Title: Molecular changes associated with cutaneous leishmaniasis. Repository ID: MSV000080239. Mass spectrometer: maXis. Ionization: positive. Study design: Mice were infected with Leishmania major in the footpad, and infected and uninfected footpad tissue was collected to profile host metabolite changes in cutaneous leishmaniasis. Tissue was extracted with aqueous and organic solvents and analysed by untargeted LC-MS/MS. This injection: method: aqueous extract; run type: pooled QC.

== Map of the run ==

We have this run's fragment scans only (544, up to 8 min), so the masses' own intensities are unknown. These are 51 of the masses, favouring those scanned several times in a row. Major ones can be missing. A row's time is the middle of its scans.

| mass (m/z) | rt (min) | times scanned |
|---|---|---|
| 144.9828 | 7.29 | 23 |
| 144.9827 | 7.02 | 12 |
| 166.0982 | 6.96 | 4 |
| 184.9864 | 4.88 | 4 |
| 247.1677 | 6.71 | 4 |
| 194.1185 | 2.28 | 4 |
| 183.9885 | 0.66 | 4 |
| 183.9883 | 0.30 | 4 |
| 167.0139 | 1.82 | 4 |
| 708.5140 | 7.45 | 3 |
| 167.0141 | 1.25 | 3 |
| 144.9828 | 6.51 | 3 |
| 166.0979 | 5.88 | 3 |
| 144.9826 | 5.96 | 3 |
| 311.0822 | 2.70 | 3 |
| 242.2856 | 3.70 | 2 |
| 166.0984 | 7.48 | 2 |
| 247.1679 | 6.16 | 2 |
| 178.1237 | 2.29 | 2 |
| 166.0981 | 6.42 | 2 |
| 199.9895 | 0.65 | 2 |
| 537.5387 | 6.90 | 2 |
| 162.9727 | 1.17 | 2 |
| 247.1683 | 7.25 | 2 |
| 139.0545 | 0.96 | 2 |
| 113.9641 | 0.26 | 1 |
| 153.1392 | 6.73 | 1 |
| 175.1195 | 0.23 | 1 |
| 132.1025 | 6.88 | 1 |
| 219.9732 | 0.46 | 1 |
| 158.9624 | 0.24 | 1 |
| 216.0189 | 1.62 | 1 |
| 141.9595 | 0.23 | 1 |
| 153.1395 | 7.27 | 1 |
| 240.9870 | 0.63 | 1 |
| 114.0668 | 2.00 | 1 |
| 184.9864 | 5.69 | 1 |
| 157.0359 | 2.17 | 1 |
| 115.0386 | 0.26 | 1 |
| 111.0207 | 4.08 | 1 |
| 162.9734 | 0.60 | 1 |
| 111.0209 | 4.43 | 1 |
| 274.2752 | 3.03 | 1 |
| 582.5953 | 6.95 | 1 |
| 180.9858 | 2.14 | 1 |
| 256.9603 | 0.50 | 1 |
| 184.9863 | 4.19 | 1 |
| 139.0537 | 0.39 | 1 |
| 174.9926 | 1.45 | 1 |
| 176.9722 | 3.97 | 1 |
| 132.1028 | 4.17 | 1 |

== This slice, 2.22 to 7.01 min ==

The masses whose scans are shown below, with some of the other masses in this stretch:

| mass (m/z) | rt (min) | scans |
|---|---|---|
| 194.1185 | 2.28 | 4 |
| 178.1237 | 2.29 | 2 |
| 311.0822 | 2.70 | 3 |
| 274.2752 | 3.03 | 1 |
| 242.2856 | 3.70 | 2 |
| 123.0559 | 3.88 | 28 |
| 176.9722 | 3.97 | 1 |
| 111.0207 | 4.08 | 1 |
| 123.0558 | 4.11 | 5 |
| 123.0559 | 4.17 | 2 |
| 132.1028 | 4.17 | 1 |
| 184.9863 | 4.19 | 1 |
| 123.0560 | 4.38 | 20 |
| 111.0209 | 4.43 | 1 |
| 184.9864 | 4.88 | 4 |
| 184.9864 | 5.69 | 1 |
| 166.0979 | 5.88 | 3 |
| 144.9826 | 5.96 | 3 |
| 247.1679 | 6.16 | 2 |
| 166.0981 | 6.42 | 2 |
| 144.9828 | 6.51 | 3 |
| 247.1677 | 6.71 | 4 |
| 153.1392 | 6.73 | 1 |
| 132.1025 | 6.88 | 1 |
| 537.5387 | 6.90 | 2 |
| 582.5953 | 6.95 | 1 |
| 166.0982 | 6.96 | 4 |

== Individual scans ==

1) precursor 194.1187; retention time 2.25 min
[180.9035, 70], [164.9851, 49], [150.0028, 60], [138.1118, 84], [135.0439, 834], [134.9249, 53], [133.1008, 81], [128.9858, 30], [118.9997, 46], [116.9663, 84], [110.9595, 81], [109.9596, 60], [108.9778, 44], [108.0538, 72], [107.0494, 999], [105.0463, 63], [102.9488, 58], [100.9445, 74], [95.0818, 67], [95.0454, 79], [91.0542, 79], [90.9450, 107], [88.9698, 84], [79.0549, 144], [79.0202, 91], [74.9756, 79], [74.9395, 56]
The ion is C11H16NO2+.
Assigned peaks: 135.0439: C8H7O2+ (loss of C3H9N); 133.1008: C10H13+ (loss of CH3NO2); 107.0494: C7H7O+ (loss of C4H9NO); 91.0542: C7H7+ (loss of C4H9NO2); 79.0549: C6H7+ (loss of C5H9NO2)

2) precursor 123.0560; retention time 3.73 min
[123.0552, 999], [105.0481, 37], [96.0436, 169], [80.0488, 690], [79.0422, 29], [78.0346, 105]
Best structure, with high confidence: Nicotinamide, NC(=O)c1cccnc1 (C6H6N2O, [M+H]+). Class: Pyridines and derivatives.
Chance of each structure for C6H6N2O [M+H]+: Nicotinamide, NC(=O)c1cccnc1, p=0.91; none of these, p=0.09
Assigned peaks: 123.0552: C6H7N2O+ (precursor); 96.0436: C5H6NO+ (loss of HCN); 80.0488: C5H6N+ (loss of HNCO); 78.0346: C5H4N+ (loss of CH3NO)

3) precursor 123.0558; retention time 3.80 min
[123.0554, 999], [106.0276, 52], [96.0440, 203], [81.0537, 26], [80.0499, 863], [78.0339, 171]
Best structure, with high confidence: Nicotinamide, NC(=O)c1cccnc1 (C6H6N2O, [M+H]+). Class: Pyridines and derivatives.
Chance of each structure for C6H6N2O [M+H]+: Nicotinamide, NC(=O)c1cccnc1, p=0.91; none of these, p=0.09
Assigned peaks: 123.0554: C6H7N2O+ (precursor); 106.0276: C6H4NO+ (loss of NH3); 96.0440: C5H6NO+ (loss of HCN); 80.0499: C5H6N+ (loss of HNCO); 78.0339: C5H4N+ (loss of CH3NO)

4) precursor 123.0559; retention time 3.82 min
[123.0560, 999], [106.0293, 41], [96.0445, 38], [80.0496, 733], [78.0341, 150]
Best structure, with high confidence: Nicotinamide, NC(=O)c1cccnc1 (C6H6N2O, [M+H]+). Class: Pyridines and derivatives.
Chance of each structure for C6H6N2O [M+H]+: Nicotinamide, NC(=O)c1cccnc1, p=0.90; none of these, p=0.10
Assigned peaks: 123.0560: C6H7N2O+ (precursor); 106.0293: C6H4NO+ (loss of NH3); 96.0445: C5H6NO+ (loss of HCN); 80.0496: C5H6N+ (loss of HNCO); 78.0341: C5H4N+ (loss of CH3NO)

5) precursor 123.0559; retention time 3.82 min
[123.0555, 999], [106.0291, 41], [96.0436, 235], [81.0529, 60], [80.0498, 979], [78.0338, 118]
Best structure, with high confidence: Nicotinamide, NC(=O)c1cccnc1 (C6H6N2O, [M+H]+). Class: Pyridines and derivatives.
Chance of each structure for C6H6N2O [M+H]+: Nicotinamide, NC(=O)c1cccnc1, p=0.90; none of these, p=0.10
Assigned peaks: 123.0555: C6H7N2O+ (precursor); 106.0291: C6H4NO+ (loss of NH3); 96.0436: C5H6NO+ (loss of HCN); 80.0498: C5H6N+ (loss of HNCO); 78.0338: C5H4N+ (loss of CH3NO)

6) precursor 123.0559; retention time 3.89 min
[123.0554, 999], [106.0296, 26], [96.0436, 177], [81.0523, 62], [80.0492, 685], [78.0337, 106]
Best structure, with high confidence: Nicotinamide, NC(=O)c1cccnc1 (C6H6N2O, [M+H]+). Class: Pyridines and derivatives.
Chance of each structure for C6H6N2O [M+H]+: Nicotinamide, NC(=O)c1cccnc1, p=0.90; none of these, p=0.10
Assigned peaks: 123.0554: C6H7N2O+ (precursor); 96.0436: C5H6NO+ (loss of HCN); 80.0492: C5H6N+ (loss of HNCO); 78.0337: C5H4N+ (loss of CH3NO)

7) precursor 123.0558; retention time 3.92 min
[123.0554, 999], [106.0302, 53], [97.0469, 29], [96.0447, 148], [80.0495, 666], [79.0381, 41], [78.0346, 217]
Best structure, with high confidence: Nicotinamide, NC(=O)c1cccnc1 (C6H6N2O, [M+H]+). Class: Pyridines and derivatives.
Chance of each structure for C6H6N2O [M+H]+: Nicotinamide, NC(=O)c1cccnc1, p=0.91; none of these, p=0.09
Assigned peaks: 123.0554: C6H7N2O+ (precursor); 106.0302: C6H4NO+ (loss of NH3); 96.0447: C5H6NO+ (loss of HCN); 80.0495: C5H6N+ (loss of HNCO); 78.0346: C5H4N+ (loss of CH3NO)

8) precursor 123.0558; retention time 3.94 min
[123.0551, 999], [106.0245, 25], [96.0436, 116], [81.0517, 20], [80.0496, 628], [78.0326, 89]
Best structure, with high confidence: Nicotinamide, NC(=O)c1cccnc1 (C6H6N2O, [M+H]+). Class: Pyridines and derivatives.
Chance of each structure for C6H6N2O [M+H]+: Nicotinamide, NC(=O)c1cccnc1, p=0.90; none of these, p=0.10
Assigned peaks: 123.0551: C6H7N2O+ (precursor); 96.0436: C5H6NO+ (loss of HCN); 80.0496: C5H6N+ (loss of HNCO); 78.0326: C5H4N+ (loss of CH3NO)

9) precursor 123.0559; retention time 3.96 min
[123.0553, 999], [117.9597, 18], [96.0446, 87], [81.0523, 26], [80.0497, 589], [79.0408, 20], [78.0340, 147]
Best structure, with high confidence: Nicotinamide, NC(=O)c1cccnc1 (C6H6N2O, [M+H]+). Class: Pyridines and derivatives.
Chance of each structure for C6H6N2O [M+H]+: Nicotinamide, NC(=O)c1cccnc1, p=0.90; none of these, p=0.10
Assigned peaks: 123.0553: C6H7N2O+ (precursor); 96.0446: C5H6NO+ (loss of HCN); 80.0497: C5H6N+ (loss of HNCO); 78.0340: C5H4N+ (loss of CH3NO)

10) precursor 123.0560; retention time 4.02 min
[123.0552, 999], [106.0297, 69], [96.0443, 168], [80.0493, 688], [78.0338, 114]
Best structure, with high confidence: Nicotinamide, NC(=O)c1cccnc1 (C6H6N2O, [M+H]+).
Chance of each structure for C6H6N2O [M+H]+: Nicotinamide, NC(=O)c1cccnc1, p=0.90; none of these, p=0.10
Assigned peaks: 123.0552: C6H7N2O+ (precursor); 106.0297: C6H4NO+ (loss of NH3); 96.0443: C5H6NO+ (loss of HCN); 80.0493: C5H6N+ (loss of HNCO); 78.0338: C5H4N+ (loss of CH3NO)

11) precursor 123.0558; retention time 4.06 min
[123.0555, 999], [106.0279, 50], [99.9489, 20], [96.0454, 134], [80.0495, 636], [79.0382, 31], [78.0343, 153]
Best structure, with high confidence: Nicotinamide, NC(=O)c1cccnc1 (C6H6N2O, [M+H]+). Class: Pyridines and derivatives.
Chance of each structure for C6H6N2O [M+H]+: Nicotinamide, NC(=O)c1cccnc1, p=0.90; none of these, p=0.10
Assigned peaks: 123.0555: C6H7N2O+ (precursor); 106.0279: C6H4NO+ (loss of NH3); 96.0454: C5H6NO+ (loss of HCN); 80.0495: C5H6N+ (loss of HNCO); 78.0343: C5H4N+ (loss of CH3NO)

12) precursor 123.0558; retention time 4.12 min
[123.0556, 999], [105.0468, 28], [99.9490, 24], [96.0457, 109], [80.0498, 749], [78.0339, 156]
Best structure, with high confidence: Nicotinamide, NC(=O)c1cccnc1 (C6H6N2O, [M+H]+). Class: Pyridines and derivatives.
Chance of each structure for C6H6N2O [M+H]+: Nicotinamide, NC(=O)c1cccnc1, p=0.90; none of these, p=0.10
Assigned peaks: 123.0556: C6H7N2O+ (precursor); 96.0457: C5H6NO+ (loss of HCN); 80.0498: C5H6N+ (loss of HNCO); 78.0339: C5H4N+ (loss of CH3NO)

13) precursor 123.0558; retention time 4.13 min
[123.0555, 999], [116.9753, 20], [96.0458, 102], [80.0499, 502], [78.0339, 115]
Best structure, with high confidence: Nicotinamide, NC(=O)c1cccnc1 (C6H6N2O, [M+H]+). Class: Pyridines and derivatives.
Chance of each structure for C6H6N2O [M+H]+: Nicotinamide, NC(=O)c1cccnc1, p=0.90; none of these, p=0.10
Assigned peaks: 123.0555: C6H7N2O+ (precursor); 96.0458: C5H6NO+ (loss of HCN); 80.0499: C5H6N+ (loss of HNCO); 78.0339: C5H4N+ (loss of CH3NO)

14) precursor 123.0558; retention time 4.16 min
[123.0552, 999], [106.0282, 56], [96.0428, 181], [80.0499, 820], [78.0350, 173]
Best structure, with high confidence: Nicotinamide, NC(=O)c1cccnc1 (C6H6N2O, [M+H]+). Class: Pyridines and derivatives.
Chance of each structure for C6H6N2O [M+H]+: Nicotinamide, NC(=O)c1cccnc1, p=0.90; none of these, p=0.10
Assigned peaks: 123.0552: C6H7N2O+ (precursor); 106.0282: C6H4NO+ (loss of NH3); 96.0428: C5H6NO+ (loss of HCN); 80.0499: C5H6N+ (loss of HNCO); 78.0350: C5H4N+ (loss of CH3NO)

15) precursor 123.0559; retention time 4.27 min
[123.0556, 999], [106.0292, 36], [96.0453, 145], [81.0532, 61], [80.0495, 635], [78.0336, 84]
Best structure, with high confidence: Nicotinamide, NC(=O)c1cccnc1 (C6H6N2O, [M+H]+). Class: Pyridines and derivatives.
Chance of each structure for C6H6N2O [M+H]+: Nicotinamide, NC(=O)c1cccnc1, p=0.90; none of these, p=0.10
Assigned peaks: 123.0556: C6H7N2O+ (precursor); 106.0292: C6H4NO+ (loss of NH3); 96.0453: C5H6NO+ (loss of HCN); 80.0495: C5H6N+ (loss of HNCO); 78.0336: C5H4N+ (loss of CH3NO)

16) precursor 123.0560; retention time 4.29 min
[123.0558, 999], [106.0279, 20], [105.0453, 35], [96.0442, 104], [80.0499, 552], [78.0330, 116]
Best structure, with high confidence: Nicotinamide, NC(=O)c1cccnc1 (C6H6N2O, [M+H]+). Class: Pyridines and derivatives.
Chance of each structure for C6H6N2O [M+H]+: Nicotinamide, NC(=O)c1cccnc1, p=0.90; none of these, p=0.10
Assigned peaks: 123.0558: C6H7N2O+ (precursor); 105.0453: C6H5N2+ (loss of H2O); 96.0442: C5H6NO+ (loss of HCN); 80.0499: C5H6N+ (loss of HNCO); 78.0330: C5H4N+ (loss of CH3NO)

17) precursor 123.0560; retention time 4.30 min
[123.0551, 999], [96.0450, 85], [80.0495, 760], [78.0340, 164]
Best structure, with high confidence: Nicotinamide, NC(=O)c1cccnc1 (C6H6N2O, [M+H]+). Class: Pyridines and derivatives.
Chance of each structure for C6H6N2O [M+H]+: Nicotinamide, NC(=O)c1cccnc1, p=0.90; none of these, p=0.10
Assigned peaks: 123.0551: C6H7N2O+ (precursor); 96.0450: C5H6NO+ (loss of HCN); 80.0495: C5H6N+ (loss of HNCO); 78.0340: C5H4N+ (loss of CH3NO)

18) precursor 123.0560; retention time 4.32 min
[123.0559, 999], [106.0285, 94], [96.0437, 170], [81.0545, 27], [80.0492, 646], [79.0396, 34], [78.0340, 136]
Best structure, with high confidence: Nicotinamide, NC(=O)c1cccnc1 (C6H6N2O, [M+H]+). Class: Pyridines and derivatives.
Chance of each structure for C6H6N2O [M+H]+: Nicotinamide, NC(=O)c1cccnc1, p=0.91; none of these, p=0.09
Assigned peaks: 123.0559: C6H7N2O+ (precursor); 106.0285: C6H4NO+ (loss of NH3); 96.0437: C5H6NO+ (loss of HCN); 80.0492: C5H6N+ (loss of HNCO); 78.0340: C5H4N+ (loss of CH3NO)

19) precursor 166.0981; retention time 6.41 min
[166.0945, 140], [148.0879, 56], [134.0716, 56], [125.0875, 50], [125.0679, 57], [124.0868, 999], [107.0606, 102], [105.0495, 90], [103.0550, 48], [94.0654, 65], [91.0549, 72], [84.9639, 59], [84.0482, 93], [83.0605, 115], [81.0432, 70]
C8H12N3O+; most likely C8H11N3O as [M+H]+. No structure assigned. Class: Organonitrogen compounds.
Chance of each structure for C8H11N3O [M+H]+: N-(4,6-dimethylpyrimidin-2-yl)acetamide, CC(=O)Nc1nc(C)cc(C)n1, p=0.05; N-(2,5-dimethylpyrimidin-4-yl)acetamide, CC(=O)Nc1nc(C)ncc1C (in silico), p=0.05; none of these, p=0.90
Assigned peaks: 148.0879: C8H10N3+ (loss of H2O); 134.0716: C7H8N3+ (loss of CH4O); 124.0868: C6H10N3+ (loss of C2H2O); 107.0606: C6H7N2+ (loss of C2H5NO); 94.0654: C6H8N+ (loss of C2H4N2O); 91.0549: C7H7+ (loss of CH5N3O); 83.0605: C4H7N2+ (loss of C4H5NO); 81.0432: C4H5N2+ (loss of C4H7NO)

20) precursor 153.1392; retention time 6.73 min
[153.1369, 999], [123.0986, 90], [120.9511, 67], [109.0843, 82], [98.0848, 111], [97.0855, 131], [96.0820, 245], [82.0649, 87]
The ion is C9H17N2+.
Assigned peaks: 96.0820: C6H10N+ (loss of C3H7N); 82.0649: C5H8N+ (loss of C4H9N)

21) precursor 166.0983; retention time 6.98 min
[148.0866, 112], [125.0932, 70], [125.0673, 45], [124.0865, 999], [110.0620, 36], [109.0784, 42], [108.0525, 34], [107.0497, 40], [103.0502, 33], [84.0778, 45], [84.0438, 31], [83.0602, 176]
C8H12N3O+; most likely C8H11N3O as [M+H]+. No structure assigned. Class: Organonitrogen compounds.
Chance of each structure for C8H11N3O [M+H]+: N-(4,6-dimethylpyrimidin-2-yl)acetamide, CC(=O)Nc1nc(C)cc(C)n1, p=0.05; N-(2,5-dimethylpyrimidin-4-yl)acetamide, CC(=O)Nc1nc(C)ncc1C (in silico), p=0.05; none of these, p=0.90
Assigned peaks: 148.0866: C8H10N3+ (loss of H2O); 124.0865: C6H10N3+ (loss of C2H2O); 83.0602: C4H7N2+ (loss of C4H5NO)

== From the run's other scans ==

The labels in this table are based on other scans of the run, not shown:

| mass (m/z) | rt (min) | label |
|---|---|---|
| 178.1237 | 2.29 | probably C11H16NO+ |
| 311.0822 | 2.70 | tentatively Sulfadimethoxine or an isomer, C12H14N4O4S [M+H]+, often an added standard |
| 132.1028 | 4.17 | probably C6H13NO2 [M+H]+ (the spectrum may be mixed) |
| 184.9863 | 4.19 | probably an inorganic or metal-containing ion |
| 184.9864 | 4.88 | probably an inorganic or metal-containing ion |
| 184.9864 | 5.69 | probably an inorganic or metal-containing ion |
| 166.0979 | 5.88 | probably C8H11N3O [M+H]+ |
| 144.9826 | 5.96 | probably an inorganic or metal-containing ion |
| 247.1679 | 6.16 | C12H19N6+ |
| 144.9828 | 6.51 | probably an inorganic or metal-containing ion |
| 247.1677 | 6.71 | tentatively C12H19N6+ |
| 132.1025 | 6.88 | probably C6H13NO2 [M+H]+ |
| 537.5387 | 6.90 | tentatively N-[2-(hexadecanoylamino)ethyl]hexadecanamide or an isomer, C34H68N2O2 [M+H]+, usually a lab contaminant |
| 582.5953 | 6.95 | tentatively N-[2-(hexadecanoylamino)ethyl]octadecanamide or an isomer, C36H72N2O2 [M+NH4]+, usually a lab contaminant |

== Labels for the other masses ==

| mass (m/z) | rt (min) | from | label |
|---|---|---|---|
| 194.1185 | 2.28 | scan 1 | C11H16NO2+ |
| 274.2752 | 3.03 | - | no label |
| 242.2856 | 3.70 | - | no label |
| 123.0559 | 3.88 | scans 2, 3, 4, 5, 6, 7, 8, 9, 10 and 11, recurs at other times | Nicotinamide, C6H6N2O [M+H]+ (perhaps background, or a peak's tail) |
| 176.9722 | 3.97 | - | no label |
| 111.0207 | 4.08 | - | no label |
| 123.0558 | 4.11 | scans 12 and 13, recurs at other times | Nicotinamide, C6H6N2O [M+H]+ (perhaps background, or a peak's tail) |
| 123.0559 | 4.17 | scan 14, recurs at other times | Nicotinamide, C6H6N2O [M+H]+ (perhaps background, or a peak's tail) |
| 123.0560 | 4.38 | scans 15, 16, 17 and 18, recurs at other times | Nicotinamide, C6H6N2O [M+H]+ (perhaps background, or a peak's tail) |
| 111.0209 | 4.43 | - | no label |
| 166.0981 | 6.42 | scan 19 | probably C8H11N3O [M+H]+ |
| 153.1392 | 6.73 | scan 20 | C9H17N2+ |
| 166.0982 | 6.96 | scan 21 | probably C8H11N3O [M+H]+ |